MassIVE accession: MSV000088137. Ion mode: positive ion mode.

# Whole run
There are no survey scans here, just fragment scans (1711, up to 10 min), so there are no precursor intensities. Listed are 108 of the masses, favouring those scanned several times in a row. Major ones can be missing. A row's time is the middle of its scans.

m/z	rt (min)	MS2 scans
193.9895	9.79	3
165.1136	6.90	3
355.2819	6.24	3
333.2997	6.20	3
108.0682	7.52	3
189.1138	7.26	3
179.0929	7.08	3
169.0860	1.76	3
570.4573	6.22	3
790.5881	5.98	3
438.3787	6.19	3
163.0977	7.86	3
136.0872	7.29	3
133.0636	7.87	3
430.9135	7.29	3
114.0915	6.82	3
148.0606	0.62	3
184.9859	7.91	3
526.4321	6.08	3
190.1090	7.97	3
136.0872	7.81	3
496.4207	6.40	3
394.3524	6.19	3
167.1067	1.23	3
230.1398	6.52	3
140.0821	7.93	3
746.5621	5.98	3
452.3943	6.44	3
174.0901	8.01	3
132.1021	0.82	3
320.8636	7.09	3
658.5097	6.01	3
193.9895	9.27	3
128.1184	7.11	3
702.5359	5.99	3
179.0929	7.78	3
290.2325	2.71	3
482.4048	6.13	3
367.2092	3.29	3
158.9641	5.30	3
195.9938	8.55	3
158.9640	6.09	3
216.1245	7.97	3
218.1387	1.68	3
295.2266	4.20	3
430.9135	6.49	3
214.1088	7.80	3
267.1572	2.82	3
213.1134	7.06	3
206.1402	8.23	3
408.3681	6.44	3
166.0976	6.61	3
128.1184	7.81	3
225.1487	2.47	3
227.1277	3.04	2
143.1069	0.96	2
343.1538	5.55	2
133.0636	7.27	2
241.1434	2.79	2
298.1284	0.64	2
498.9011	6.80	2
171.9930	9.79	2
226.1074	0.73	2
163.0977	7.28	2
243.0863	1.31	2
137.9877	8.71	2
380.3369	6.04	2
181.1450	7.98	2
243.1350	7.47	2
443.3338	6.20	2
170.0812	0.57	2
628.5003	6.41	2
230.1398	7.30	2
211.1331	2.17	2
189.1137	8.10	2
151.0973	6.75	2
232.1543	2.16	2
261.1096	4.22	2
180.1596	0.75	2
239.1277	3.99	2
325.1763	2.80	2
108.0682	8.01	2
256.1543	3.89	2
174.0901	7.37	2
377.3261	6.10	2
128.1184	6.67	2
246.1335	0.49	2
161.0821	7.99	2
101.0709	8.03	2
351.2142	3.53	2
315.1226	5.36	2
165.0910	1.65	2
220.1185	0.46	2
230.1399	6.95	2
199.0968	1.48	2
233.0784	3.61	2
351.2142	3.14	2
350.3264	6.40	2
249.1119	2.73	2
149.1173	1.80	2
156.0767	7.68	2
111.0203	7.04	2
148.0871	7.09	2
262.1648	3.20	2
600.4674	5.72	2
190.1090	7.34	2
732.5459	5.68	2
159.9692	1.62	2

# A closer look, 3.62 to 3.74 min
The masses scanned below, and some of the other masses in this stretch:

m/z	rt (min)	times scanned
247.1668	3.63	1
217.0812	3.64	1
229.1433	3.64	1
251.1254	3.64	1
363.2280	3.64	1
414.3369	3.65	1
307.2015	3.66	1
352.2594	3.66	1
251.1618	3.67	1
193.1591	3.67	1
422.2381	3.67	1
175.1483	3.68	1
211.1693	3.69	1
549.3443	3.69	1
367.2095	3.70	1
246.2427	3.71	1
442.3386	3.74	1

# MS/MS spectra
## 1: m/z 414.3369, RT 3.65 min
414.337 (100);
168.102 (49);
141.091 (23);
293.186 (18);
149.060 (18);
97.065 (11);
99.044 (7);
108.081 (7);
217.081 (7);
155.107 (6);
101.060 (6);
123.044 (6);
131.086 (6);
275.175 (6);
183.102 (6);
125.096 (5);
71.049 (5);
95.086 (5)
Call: Ion formula probably C27H44NO2+. Likely class: Steroids and steroid derivatives.
Annotated peaks:
414.337 C27H44NO2+ (precursor)
168.102 C9H14NO2+
155.107 C9H15O2+
149.060 C9H9O2+
141.091 C8H13O2+
131.086 C10H11+
125.096 C8H13O+
123.044 C7H7O2+
108.081 C7H10N+
101.060 C5H9O2+
99.044 C5H7O2+
97.065 C6H9O+
95.086 C7H11+
71.049 C4H7O+
Possible structures for C27H43NO2 [M+H]+ (probability):
CC(C)CCCC(C)C1CCC2C3CC(=NO)C4=CC(=O)CCC4(C)C3CCC12C: 0.06
Solasodine, CC1CCC2(NC1)OC1CC3C4CC=C5CC(O)CCC5(C)C4CCC3(C)C1C2C: 0.05
none of these: 0.89

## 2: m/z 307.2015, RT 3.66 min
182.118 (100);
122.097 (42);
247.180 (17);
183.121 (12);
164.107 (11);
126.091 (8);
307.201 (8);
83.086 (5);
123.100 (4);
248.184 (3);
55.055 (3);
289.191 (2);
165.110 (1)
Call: Ion formula probably C17H27N2O3+.
Annotated peaks:
307.201 C17H27N2O3+ (precursor)
247.180 C15H23N2O+ (loss of C2H4O2)
182.118 C10H16NO2+ (loss of C7H11NO)
164.107 C10H14NO+ (loss of C7H13NO2)
126.091 C7H12NO+ (loss of C10H15NO2)
122.097 C8H12N+ (loss of C9H15NO3)
83.086 C6H11+

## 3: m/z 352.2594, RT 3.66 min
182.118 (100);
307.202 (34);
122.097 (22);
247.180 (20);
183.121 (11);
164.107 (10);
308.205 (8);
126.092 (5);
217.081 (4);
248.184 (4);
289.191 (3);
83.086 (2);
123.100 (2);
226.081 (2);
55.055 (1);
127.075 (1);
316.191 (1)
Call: Ion formula probably C19H34N3O3+.
Annotated peaks:
307.202 C17H27N2O3+ (loss of C2H7N)
247.180 C15H23N2O+ (loss of C4H11NO2)
182.118 C10H16NO2+ (loss of C9H18N2O)
164.107 C10H14NO+ (loss of C9H20N2O2)
126.092 C7H12NO+
122.097 C8H12N+

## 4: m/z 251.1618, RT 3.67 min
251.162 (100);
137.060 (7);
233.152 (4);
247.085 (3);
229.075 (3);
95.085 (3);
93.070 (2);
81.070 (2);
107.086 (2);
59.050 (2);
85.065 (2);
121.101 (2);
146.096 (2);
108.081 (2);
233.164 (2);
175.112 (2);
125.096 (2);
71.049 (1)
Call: Neutral losses: H2O to 233.152. Small ions: 125.096 C8H13O+, 95.085 C7H11+, 85.065 C5H9O+, 81.070 C6H9+, 71.049 C4H7O+, 59.050 C3H7O+.

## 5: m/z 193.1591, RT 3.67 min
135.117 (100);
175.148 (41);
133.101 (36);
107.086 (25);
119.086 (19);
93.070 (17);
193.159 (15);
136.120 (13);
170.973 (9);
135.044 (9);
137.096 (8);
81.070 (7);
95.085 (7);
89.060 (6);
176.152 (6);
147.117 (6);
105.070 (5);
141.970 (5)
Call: Ion C13H21O+, likely [M+H]+ of C13H20O; structure open.
Annotated peaks:
193.159 C13H21O+ (precursor)
175.148 C13H19+ (loss of H2O)
147.117 C11H15+ (loss of C2H6O)
137.096 C9H13O+ (loss of C4H8)
135.117 C10H15+ (loss of C3H6O)
133.101 C10H13+ (loss of C3H8O)
119.086 C9H11+ (loss of C4H10O)
107.086 C8H11+ (loss of C5H10O)
105.070 C8H9+ (loss of C5H12O)
95.085 C7H11+ (loss of C6H10O)
93.070 C7H9+ (loss of C6H12O)
81.070 C6H9+ (loss of C7H12O)
Possible structures for C13H20O [M+H]+ (probability):
Ionone, CC(=O)C=CC1C(C)=CCCC1(C)C: 0.10
1-(3-methyl-6-prop-1-en-2-ylcyclohex-2-en-1-yl)propan-2-one, C=C(C)C1CCC(C)=CC1CC(C)=O: 0.05
pseudoionone, CC(=O)C=CC=C(C)CCC=C(C)C: 0.04
none of these: 0.81

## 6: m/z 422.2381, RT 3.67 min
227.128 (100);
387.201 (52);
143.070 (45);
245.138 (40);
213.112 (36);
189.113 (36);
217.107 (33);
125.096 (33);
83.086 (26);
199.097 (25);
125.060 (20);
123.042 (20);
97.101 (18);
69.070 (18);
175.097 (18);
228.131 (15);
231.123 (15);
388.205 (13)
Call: Ion formula probably C19H36NO9+.
Annotated peaks:
387.201 C19H31O8+ (loss of H2O + NH3)
245.138 C12H21O5+ (loss of C7H15NO4)
231.123 C11H19O5+ (loss of C8H17NO4)
227.128 C12H19O4+ (loss of C7H17NO5)
217.107 C10H17O5+
213.112 C11H17O4+
199.097 C10H15O4+
189.113 C9H17O4+
175.097 C8H15O4+
143.070 C7H11O3+
125.096 C8H13O+
125.060 C7H9O2+
97.101 C7H13+
83.086 C6H11+
69.070 C5H9+

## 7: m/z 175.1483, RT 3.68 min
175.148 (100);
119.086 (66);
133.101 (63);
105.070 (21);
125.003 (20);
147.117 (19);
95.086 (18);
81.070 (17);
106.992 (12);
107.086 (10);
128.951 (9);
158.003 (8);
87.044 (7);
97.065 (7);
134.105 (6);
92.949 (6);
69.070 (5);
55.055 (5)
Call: Elutes with scan 5, and together they fit one molecule, C13H20O, as [M+H]+ there and [M+H-H2O]+ here. The ion is then C13H19+.
Annotated peaks:
175.148 C13H19+ (precursor)
147.117 C11H15+ (loss of C2H4)
133.101 C10H13+ (loss of C3H6)
119.086 C9H11+ (loss of C4H8)
107.086 C8H11+ (loss of C5H8)
105.070 C8H9+ (loss of C5H10)
95.086 C7H11+ (loss of C6H8)
81.070 C6H9+ (loss of C7H10)
69.070 C5H9+ (loss of C8H10)
55.055 C4H7+ (loss of C9H12)

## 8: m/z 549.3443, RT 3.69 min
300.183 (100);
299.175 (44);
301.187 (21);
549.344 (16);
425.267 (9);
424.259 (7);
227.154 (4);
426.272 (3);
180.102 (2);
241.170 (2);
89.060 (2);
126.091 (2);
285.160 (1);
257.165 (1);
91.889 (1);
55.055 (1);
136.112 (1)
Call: Ion C32H45N4O4+, likely [M+H]+ of C32H44N4O4; structure open. Likely class: Tetrapyrroles and derivatives. This scan alone may not settle the call.
Annotated peaks:
549.344 C32H45N4O4+ (precursor)
424.259 C25H34N3O3+ (loss of C7H11NO)
300.183 C18H24N2O2+•
299.175 C18H23N2O2+
227.154 C15H19N2+

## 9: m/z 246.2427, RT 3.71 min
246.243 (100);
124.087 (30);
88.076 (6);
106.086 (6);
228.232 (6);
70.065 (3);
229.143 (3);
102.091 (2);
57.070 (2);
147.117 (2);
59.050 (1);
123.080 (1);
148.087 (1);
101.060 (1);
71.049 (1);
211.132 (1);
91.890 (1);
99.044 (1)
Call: Composition C14H32NO2+; not identified further.

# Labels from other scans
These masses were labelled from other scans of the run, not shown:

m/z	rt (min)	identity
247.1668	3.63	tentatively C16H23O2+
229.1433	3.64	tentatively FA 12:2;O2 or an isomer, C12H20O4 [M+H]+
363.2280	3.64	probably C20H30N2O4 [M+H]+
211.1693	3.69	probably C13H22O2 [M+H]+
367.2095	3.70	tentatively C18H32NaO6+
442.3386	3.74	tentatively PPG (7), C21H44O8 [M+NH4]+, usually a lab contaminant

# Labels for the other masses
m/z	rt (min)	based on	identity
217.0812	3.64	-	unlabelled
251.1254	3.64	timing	probably [M+Na]+ of the molecule that gives 229.1433 (tentatively FA 12:2;O2 or an isomer)
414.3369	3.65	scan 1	tentatively C27H44NO2+
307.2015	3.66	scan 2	tentatively C17H27N2O3+
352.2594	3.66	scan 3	tentatively C19H34N3O3+
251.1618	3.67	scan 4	unlabelled
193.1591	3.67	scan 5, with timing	probably [M+H-H2O]+ of the molecule that gives 211.1693 (C13H22O2)
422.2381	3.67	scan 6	tentatively C19H36NO9+
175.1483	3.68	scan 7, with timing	probably [M+H-2H2O]+ of the molecule that gives 211.1693 (C13H22O2)
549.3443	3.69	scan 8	probably C32H44N4O4 [M+H]+
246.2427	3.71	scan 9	probably C14H32NO2+

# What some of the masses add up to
- At 3.64 min, 2 masses probably come from one molecule, tentatively FA 12:2;O2 or an isomer (C12H20O4): 229.1433 [M+H]+ and 251.1254 [M+Na]+.
- At 3.69 min, 3 masses probably come from one molecule, C13H22O2: 211.1693 [M+H]+, 193.1591 [M+H-H2O]+ and 175.1483 [M+H-2H2O]+.